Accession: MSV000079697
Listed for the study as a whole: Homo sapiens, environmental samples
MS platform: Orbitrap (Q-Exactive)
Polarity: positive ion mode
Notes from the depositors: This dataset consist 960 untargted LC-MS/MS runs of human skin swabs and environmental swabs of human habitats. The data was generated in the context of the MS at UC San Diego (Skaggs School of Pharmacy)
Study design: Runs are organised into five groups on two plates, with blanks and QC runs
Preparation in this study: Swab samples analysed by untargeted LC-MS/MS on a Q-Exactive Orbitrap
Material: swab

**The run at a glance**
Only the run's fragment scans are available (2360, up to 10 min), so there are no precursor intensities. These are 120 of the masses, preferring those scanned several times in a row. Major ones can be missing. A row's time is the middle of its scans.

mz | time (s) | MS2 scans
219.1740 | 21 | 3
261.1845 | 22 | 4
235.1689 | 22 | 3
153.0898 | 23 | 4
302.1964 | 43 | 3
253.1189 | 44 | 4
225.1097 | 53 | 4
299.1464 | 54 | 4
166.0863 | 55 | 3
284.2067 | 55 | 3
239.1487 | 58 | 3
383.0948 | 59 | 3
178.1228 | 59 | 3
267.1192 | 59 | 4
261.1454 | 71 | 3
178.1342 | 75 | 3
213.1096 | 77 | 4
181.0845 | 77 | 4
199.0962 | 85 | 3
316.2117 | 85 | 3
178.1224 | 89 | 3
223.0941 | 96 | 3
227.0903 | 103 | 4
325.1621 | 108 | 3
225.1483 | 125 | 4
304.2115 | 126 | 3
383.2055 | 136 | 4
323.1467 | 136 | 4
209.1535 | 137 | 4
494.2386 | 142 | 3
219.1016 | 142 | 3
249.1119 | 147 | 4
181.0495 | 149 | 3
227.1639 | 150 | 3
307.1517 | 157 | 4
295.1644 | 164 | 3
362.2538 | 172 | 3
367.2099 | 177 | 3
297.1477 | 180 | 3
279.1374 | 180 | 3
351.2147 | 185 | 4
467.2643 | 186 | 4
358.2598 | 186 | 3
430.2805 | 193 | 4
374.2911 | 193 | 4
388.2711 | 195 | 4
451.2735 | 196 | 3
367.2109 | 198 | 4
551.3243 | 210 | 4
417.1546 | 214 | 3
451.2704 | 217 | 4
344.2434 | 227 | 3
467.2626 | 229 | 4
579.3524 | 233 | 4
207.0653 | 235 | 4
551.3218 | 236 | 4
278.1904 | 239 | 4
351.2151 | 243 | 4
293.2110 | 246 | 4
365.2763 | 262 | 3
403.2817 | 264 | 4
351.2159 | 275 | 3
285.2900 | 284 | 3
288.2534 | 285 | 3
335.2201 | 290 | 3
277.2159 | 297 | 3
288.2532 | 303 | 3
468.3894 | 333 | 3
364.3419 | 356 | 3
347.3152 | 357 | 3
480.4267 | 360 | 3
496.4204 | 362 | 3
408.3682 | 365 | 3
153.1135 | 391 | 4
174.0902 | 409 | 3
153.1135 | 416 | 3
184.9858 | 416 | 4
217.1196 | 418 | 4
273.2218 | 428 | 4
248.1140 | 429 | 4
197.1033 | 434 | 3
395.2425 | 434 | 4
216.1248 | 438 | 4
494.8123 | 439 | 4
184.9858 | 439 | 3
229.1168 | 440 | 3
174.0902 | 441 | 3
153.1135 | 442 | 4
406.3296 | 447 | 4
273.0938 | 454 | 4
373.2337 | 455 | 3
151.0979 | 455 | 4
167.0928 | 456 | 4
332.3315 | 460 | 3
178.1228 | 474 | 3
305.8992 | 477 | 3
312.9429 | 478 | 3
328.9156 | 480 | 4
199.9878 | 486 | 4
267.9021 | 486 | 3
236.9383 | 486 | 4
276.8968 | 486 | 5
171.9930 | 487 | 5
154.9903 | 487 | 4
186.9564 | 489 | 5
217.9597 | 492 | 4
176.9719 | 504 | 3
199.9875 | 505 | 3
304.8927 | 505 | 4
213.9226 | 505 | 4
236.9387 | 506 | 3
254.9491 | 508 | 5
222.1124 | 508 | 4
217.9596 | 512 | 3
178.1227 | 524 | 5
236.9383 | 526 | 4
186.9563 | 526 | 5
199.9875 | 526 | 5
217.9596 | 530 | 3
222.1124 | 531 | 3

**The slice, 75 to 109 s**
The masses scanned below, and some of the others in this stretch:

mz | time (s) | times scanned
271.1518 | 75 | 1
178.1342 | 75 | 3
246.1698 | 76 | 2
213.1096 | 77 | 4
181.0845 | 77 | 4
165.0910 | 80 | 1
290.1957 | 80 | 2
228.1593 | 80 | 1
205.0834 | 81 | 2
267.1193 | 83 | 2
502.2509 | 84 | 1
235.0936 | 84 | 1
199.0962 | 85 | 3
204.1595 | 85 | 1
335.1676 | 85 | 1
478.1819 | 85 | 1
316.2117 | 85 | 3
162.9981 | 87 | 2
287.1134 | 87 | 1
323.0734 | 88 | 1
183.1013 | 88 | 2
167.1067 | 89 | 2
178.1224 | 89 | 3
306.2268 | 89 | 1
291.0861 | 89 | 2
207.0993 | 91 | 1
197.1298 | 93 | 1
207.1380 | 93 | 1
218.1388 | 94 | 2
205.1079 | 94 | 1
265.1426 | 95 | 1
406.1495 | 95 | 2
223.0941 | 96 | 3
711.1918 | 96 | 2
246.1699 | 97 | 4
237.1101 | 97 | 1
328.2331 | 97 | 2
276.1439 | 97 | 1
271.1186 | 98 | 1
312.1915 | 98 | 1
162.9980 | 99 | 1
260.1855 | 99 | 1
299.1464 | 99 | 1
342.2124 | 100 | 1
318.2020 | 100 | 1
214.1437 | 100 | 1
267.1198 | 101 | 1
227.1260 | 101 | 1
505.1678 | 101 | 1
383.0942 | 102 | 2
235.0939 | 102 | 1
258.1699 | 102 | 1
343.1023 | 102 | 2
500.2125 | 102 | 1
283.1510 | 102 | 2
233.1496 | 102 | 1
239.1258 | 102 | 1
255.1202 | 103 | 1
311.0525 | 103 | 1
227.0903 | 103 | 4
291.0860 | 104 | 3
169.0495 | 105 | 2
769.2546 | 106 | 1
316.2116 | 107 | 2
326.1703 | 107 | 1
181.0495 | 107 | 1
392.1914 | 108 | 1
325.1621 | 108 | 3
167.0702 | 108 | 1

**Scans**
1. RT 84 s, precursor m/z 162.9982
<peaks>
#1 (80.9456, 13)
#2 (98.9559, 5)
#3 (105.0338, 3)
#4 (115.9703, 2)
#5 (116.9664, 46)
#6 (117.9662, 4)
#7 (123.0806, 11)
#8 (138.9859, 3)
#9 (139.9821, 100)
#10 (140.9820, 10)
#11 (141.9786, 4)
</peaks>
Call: Reads as inorganic or metal-containing ion. (p = 0.80)

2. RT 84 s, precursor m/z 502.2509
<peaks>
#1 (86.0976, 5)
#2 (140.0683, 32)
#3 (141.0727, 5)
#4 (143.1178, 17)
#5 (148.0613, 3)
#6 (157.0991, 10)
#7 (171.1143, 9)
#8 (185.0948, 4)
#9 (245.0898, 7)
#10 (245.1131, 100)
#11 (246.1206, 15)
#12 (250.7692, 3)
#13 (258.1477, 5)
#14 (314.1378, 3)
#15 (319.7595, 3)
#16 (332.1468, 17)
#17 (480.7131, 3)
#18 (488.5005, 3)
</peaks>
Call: Fragment formulas: 332.1468 C13H22N3O7+, 246.1206 C8H16N5O4+, 245.1131 C10H17N2O5+, 143.1178 C7H15N2O+. Likely formula C21H35N5O9 ([M+H]+, ion C21H36N5O9+). (p = 0.96) Class: Polypeptides.

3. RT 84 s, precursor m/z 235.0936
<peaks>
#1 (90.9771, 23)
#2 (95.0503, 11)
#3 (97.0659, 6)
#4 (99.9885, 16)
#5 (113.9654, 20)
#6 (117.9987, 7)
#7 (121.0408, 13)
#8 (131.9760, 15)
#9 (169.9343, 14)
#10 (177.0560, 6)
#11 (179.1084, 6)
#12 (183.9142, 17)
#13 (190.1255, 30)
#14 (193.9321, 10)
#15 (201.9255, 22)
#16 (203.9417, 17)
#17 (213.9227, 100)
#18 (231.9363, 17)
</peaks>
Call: Tentative composition C11H16NaO4+. This ion alone may not settle the call. Much of the strong signal is not assigned to this ion.

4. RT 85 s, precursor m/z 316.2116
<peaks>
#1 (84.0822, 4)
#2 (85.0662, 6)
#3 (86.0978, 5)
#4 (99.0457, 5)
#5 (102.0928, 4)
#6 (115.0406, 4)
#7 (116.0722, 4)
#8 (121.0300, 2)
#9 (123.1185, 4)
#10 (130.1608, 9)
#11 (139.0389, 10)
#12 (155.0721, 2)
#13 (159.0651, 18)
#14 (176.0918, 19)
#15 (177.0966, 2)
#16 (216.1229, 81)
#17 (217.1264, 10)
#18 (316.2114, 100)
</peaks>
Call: Likely formula C16H29NO5 ([M+H]+, ion C16H30NO5+). This scan alone may not settle the call. (p = 0.92).
Structure candidates for C16H29NO5 [M+H]+, most likely first: COC(=O)CCC(=O)OCCN1C(C)(C)CC(O)CC1(C)C (0.44); C=C(CC(=O)OC)OOCCN1C(C)(C)CC(O)CC1(C)C (0.05); COC(=O)CCC(=O)OCCN1C(C)(C)CCC(O)C1(C)C (0.03); none of these (0.48)

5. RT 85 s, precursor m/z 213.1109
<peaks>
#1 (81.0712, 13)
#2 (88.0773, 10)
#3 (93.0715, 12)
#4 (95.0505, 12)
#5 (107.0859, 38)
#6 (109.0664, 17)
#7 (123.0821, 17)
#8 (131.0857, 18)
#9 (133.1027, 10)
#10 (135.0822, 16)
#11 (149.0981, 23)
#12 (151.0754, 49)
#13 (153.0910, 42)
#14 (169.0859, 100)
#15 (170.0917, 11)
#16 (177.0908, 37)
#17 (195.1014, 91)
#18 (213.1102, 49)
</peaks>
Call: Precursor loses H2O to 195.1014, 2 H2O to 177.0908, C2H4O2 to 153.0910. Likely formula C11H16O4 ([M+H]+, ion C11H17O4+). This scan alone may not settle the call. (p = 0.79).
Structure candidates for C11H16O4 [M+H]+, most likely first: Piterrione D, CC(=O)CCC1=C(CC(C)O)C(=O)OC1 (0.11); 6,7-dihydroxy-2-propyl-2,4-octadien-4-olide, CCCC1=CC(=CC(O)C(C)O)OC1=O (0.03); none of these (0.86)

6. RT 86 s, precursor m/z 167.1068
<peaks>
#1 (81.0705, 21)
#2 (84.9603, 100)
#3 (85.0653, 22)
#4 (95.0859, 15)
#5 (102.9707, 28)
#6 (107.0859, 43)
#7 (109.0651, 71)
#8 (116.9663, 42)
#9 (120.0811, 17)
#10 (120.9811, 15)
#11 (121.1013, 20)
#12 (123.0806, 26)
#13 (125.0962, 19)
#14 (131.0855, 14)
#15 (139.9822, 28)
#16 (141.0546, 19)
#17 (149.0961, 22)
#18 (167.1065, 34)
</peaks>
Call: Precursor loses H2O to 149.0961, C2H2O to 125.0962, CH2O2 to 121.1013, C2H4O2 to 107.0859. By mass alone: 149.0961 C10H13O+, 123.0806 C8H11O+, 109.0651 C7H9O+, 107.0859 C8H11+, 85.0653 C5H9O+. No confident formula. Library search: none.

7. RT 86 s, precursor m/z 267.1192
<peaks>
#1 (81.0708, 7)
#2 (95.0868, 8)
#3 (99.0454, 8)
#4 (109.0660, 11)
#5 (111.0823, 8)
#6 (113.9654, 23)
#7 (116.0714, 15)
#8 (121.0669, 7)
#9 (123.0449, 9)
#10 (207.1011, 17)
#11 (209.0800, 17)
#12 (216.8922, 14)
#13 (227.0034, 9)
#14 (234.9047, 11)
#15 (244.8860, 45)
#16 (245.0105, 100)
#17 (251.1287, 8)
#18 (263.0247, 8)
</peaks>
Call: By mass alone: 116.0714 C5H10NO2+. No confident formula. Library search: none.

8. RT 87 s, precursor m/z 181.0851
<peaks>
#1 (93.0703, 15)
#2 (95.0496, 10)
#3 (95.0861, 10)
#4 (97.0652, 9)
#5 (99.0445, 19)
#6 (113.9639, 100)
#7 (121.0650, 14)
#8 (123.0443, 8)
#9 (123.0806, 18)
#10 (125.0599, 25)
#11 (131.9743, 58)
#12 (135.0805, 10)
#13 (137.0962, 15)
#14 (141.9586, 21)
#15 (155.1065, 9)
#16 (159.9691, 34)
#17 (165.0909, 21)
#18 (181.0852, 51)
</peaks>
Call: Precursor loses CO2 to 137.0962, C2H4O2 to 121.0650, C3H2O3 to 95.0861. Tentative composition C10H13O3+. Much of the strong signal is not assigned to this ion.

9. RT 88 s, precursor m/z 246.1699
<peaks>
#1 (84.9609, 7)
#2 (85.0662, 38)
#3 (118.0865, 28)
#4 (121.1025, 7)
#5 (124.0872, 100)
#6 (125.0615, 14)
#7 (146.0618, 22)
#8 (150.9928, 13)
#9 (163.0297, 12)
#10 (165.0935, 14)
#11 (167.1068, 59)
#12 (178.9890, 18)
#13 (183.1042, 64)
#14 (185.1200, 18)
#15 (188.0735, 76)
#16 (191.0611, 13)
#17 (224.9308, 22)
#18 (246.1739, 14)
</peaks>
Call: The ion is C12H24NO4+. This scan alone may not settle the call. Much of the strong signal is not assigned to this ion.

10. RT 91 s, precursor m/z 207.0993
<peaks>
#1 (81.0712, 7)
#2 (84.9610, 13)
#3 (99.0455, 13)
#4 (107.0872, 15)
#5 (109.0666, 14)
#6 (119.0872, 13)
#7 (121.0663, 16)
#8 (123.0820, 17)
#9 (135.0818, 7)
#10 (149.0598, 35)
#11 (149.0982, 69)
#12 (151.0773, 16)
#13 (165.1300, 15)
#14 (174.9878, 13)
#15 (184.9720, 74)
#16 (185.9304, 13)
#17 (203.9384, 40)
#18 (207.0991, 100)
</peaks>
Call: The ion is C10H16NaO3+. This ion alone may not settle the call. Much of the strong signal is not assigned to this ion.

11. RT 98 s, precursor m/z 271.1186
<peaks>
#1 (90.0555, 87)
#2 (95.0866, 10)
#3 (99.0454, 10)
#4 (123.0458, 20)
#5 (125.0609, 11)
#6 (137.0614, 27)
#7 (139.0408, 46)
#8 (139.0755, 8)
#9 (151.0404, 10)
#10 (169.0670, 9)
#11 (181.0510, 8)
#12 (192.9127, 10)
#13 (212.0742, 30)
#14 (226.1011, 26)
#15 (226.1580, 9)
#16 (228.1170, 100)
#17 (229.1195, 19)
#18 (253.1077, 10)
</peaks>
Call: Precursor loses H2O to 253.1077, C6H10O4 to 125.0609, C6H8O6 to 95.0866. By mass alone: 90.0555 C3H8NO2+. No confident formula. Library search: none.

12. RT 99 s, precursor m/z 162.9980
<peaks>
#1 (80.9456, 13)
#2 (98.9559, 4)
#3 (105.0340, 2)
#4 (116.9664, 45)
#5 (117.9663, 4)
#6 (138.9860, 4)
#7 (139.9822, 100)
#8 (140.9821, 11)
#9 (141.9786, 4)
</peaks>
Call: Reads as inorganic or metal-containing ion. (p = 0.80)

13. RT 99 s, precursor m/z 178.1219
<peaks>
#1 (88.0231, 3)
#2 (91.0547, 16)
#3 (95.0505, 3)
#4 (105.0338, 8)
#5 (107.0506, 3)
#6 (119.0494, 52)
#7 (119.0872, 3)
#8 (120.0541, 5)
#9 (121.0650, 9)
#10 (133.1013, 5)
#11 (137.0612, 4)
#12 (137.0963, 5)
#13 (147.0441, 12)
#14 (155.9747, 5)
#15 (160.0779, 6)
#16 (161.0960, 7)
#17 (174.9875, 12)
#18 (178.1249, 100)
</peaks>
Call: Precursor loses NH3 to 161.0960, C3H9N to 119.0494. By mass alone: 137.0963 C9H13O+, 133.1013 C10H13+, 121.0650 C8H9O+, 91.0547 C7H7+. Formula candidates: C11H16NO+, score 0.44. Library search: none.

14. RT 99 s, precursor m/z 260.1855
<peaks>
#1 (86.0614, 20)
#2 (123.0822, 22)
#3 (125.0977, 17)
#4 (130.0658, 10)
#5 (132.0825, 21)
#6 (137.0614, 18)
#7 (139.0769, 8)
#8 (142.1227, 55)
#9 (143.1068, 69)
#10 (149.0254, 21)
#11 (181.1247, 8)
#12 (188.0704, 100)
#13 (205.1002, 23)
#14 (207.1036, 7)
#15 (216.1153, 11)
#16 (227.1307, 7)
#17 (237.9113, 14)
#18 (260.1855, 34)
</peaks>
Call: Assigned product ions: 143.1068 C8H15O2+, 142.1227 C8H16NO+, 130.0658 C9H8N+. Tentative composition C13H26NO4+. Much of the strong signal is not assigned to this ion.

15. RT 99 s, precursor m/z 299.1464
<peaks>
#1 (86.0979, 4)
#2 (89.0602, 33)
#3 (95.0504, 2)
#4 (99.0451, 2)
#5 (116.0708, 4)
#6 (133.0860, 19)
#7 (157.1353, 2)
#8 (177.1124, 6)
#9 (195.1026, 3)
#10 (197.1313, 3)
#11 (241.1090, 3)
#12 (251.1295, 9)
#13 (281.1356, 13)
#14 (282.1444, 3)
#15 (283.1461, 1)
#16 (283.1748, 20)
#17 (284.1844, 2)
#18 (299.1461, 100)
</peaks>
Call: Precursor loses H2O to 281.1356. By mass alone: 133.0860 C6H13O3+, 116.0708 C5H10NO2+, 89.0602 C4H9O2+. No confident formula. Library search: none.

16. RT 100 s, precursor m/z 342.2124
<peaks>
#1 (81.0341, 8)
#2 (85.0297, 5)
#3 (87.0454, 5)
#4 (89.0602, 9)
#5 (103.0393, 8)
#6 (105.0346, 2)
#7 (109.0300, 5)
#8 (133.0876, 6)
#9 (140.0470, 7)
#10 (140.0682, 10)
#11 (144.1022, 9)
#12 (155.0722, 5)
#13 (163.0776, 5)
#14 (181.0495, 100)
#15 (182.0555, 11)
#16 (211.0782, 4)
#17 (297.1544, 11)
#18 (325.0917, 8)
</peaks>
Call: Precursor loses C2H7N to 297.1544. Fragments: 297.1544 C12H25O8+, 181.0495 C9H9O4+, 103.0393 C4H7O3+, 89.0602 C4H9O2+. Tentative composition C14H32NO8+. (p = 0.67)

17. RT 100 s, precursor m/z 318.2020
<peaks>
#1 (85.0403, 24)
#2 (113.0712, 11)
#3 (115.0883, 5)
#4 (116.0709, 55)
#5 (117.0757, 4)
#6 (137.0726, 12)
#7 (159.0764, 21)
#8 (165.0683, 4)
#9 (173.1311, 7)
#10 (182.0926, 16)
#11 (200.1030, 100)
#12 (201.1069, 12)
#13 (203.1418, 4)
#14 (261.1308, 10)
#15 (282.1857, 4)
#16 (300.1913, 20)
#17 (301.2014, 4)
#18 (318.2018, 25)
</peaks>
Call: Precursor loses H2O to 300.1913. Assigned product ions: 200.1030 C8H14N3O3+, 159.0764 C6H11N2O3+, 116.0709 C5H10NO2+, 85.0403 C3H5N2O+. Tentative composition C14H28N3O5+. (p = 0.61)

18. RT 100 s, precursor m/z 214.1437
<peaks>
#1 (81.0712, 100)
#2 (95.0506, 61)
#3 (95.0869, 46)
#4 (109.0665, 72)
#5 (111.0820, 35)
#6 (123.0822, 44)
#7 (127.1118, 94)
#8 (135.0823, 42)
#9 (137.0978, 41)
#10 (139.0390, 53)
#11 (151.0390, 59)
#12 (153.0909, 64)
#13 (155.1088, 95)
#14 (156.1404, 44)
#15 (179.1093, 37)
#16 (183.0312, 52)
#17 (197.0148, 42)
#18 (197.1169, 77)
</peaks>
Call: Precursor loses NH3 to 197.1169. The ion is C11H20NO3+. This scan alone may not settle the call. Much of the strong signal is not assigned to this ion.

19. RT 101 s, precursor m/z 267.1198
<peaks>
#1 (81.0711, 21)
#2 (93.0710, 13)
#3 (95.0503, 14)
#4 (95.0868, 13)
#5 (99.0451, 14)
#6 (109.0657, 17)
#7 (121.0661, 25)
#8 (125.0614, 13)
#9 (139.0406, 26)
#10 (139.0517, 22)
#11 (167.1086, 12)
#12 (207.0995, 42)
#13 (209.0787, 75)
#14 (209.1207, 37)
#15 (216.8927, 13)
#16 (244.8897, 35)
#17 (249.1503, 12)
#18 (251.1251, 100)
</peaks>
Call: Precursor loses C2H4O2 to 207.0995. By mass alone: 109.0657 C7H9O+. No confident formula. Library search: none.

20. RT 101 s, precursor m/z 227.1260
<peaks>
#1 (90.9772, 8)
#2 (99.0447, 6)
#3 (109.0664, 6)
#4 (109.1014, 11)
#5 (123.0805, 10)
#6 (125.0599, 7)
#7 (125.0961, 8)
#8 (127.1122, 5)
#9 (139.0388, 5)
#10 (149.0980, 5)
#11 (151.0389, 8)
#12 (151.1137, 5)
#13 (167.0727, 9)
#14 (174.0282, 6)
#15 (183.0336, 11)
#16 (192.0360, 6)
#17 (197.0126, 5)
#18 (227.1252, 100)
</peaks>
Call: The ion is C10H20NaO4+. Possibly formed in the source.

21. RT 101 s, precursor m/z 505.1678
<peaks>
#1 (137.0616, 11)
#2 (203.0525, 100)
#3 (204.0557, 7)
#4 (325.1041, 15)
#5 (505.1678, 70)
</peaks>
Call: Precursor loses C6H12O6 to 325.1041. Fragment formulas: 325.1041 C17H18NaO5+, 203.0525 C6H12NaO6+. Tentatively Hovetrichoside A, COc1cc(C(CO)C(OC2OC(CO)C(O)C(O)C2O)c2ccc(O)c(OC)c2)ccc1O or a related isomer (C23H30O11, [M+Na]+). (p = 0.62) Class: Stilbenes.

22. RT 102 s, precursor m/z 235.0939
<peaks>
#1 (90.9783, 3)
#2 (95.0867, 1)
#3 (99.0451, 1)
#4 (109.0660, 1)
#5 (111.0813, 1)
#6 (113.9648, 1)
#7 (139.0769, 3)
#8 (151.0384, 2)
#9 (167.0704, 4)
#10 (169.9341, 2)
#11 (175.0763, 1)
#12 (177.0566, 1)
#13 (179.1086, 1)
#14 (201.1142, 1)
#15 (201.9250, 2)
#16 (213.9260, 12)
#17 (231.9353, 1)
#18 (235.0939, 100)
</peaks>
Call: The ion is C11H16NaO4+. This scan alone may not settle the call.

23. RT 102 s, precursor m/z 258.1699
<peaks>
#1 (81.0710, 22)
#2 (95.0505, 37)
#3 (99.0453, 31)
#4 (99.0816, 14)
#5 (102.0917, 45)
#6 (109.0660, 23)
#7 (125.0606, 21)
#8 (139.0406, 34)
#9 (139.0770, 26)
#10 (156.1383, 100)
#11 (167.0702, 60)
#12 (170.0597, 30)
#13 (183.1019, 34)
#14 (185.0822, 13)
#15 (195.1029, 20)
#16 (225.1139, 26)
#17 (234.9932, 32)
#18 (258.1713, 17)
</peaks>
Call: The ion is C13H24NO4+. This scan alone may not settle the call.

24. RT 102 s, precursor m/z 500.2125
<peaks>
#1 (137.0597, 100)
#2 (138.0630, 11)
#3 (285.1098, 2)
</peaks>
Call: Appears at about the same time as scan 21, and together they fit one molecule, C23H30O11, as [M+Na]+ there and [M+NH4]+ here. So this ion is probably C23H34NO11+.
Structure candidates for C23H30O11 [M+NH4]+, most likely first: Hovetrichoside A, COc1cc(C(CO)C(OC2OC(CO)C(O)C(O)C2O)c2ccc(O)c(OC)c2)ccc1O (0.12); COc1cc(C(CO)C(O)c2ccc(OC3OC(CO)C(O)C(O)C3O)c(OC)c2)ccc1O (0.11); none of these (0.77)

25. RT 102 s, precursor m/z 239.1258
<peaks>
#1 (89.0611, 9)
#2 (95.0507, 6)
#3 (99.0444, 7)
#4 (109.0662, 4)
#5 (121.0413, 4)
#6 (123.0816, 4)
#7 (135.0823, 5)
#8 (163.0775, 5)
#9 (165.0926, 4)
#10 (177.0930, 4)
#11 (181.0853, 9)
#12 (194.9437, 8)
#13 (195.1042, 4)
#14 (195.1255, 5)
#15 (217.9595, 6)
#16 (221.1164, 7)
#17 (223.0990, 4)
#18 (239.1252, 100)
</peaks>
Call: Precursor loses H2O to 221.1164. Tentative composition C11H20NaO4+. This scan alone may not settle the call.

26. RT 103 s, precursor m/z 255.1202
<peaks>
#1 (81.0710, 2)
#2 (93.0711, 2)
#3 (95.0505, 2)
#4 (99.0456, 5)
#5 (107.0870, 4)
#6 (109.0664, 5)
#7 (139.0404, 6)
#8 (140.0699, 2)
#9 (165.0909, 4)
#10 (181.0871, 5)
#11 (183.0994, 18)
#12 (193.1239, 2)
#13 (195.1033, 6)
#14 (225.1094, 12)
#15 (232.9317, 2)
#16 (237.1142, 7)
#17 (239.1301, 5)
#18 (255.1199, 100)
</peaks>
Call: Precursor loses CH2O to 225.1094. Tentative composition C11H20NaO5+. This ion alone may not settle the call.

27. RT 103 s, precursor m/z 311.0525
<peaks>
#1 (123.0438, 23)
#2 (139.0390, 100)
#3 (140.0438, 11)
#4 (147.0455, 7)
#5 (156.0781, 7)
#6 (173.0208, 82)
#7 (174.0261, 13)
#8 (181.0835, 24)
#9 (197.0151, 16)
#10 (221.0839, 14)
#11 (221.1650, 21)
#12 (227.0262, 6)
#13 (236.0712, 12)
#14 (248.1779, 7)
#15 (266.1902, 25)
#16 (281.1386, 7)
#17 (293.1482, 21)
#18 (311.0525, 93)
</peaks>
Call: Likely formula C15H12O6 ([M+Na]+, ion C15H12NaO6+). This ion alone may not settle the call. (p = 0.75)

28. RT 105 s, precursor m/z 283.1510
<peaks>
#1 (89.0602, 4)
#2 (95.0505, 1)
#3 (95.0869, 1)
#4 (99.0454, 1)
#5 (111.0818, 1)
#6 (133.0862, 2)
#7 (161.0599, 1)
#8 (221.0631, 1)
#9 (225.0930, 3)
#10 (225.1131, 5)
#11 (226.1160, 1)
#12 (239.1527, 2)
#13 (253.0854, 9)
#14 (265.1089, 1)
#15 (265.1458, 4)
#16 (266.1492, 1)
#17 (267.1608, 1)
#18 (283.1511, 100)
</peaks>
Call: Tentative composition C13H24NaO5+.

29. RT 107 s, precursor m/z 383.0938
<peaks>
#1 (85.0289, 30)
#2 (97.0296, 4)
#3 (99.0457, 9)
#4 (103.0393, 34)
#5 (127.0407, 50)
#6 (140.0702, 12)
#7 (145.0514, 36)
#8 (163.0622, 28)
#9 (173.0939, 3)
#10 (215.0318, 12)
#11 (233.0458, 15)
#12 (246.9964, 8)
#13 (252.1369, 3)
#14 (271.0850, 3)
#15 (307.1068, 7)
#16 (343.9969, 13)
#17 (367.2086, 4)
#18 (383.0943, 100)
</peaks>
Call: By mass alone: 103.0393 C4H7O3+, 85.0289 C4H5O2+. No confident formula. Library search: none.

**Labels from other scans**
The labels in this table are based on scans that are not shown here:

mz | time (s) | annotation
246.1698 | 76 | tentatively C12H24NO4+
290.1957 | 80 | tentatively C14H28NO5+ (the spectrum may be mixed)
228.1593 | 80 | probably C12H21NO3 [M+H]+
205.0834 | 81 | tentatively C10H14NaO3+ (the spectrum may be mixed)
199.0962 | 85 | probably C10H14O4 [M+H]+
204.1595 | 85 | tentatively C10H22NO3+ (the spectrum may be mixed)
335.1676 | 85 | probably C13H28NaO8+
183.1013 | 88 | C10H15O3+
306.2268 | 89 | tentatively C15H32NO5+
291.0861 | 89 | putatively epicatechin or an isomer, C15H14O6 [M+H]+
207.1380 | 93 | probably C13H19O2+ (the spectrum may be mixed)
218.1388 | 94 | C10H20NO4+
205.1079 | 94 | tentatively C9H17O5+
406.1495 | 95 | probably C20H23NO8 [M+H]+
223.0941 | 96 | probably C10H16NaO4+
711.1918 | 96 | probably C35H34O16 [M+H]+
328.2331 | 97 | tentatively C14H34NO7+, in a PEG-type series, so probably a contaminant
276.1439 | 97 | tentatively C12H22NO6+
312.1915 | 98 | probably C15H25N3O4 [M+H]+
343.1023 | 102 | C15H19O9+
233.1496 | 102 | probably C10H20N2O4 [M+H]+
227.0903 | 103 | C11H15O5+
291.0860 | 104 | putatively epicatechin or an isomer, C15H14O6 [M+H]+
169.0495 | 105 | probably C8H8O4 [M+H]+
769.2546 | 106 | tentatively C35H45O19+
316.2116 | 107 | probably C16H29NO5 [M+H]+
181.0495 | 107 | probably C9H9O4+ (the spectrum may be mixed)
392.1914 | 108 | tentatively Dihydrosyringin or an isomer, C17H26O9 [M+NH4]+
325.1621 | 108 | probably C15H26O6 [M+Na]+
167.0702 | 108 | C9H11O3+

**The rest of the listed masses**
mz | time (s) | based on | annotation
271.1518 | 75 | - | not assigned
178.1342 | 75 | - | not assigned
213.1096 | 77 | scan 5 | probably C11H16O4 [M+H]+
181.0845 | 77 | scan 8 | tentatively C10H13O3+ (the spectrum may be mixed)
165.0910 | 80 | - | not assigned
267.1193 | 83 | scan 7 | not assigned
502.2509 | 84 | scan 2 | probably C21H35N5O9 [M+H]+
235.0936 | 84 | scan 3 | tentatively C11H16NaO4+ (the spectrum may be mixed)
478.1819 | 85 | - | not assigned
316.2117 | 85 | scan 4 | probably C16H29NO5 [M+H]+
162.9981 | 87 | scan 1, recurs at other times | probably an inorganic or metal-containing ion (perhaps background, or a peak's tail)
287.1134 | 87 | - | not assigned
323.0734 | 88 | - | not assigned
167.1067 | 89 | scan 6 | not assigned
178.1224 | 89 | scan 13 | not assigned
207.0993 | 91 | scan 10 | probably C10H16NaO3+ (the spectrum may be mixed)
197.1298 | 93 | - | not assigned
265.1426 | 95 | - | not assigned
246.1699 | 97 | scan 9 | probably C12H24NO4+ (the spectrum may be mixed)
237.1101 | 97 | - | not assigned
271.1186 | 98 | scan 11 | not assigned
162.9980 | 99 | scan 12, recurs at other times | probably an inorganic or metal-containing ion (perhaps background, or a peak's tail)
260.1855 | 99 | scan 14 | tentatively C13H26NO4+ (the spectrum may be mixed)
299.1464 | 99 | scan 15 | not assigned
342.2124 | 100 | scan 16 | tentatively C14H32NO8+
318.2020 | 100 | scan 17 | tentatively C14H28N3O5+
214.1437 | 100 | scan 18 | probably C11H20NO3+ (the spectrum may be mixed)
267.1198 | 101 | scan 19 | not assigned
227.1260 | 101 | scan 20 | probably C10H20NaO4+
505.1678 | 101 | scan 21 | tentatively Hovetrichoside A or an isomer, C23H30O11 [M+Na]+
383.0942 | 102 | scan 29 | not assigned
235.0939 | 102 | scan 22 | probably C11H16NaO4+
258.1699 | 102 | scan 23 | probably C13H24NO4+
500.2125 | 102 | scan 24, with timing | probably [M+NH4]+ of the molecule that gives 505.1678 (tentatively Hovetrichoside A or an isomer)
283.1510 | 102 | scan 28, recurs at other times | tentatively C13H24NaO5+ (perhaps background, or a peak's tail)
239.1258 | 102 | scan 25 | tentatively C11H20NaO4+
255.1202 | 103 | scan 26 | tentatively C11H20NaO5+
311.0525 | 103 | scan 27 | probably C15H12O6 [M+Na]+
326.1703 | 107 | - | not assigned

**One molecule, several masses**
- At 101 s, 2 masses probably come from one molecule, tentatively Hovetrichoside A or an isomer (C23H30O11): 505.1678 [M+Na]+ and 500.2125 [M+NH4]+.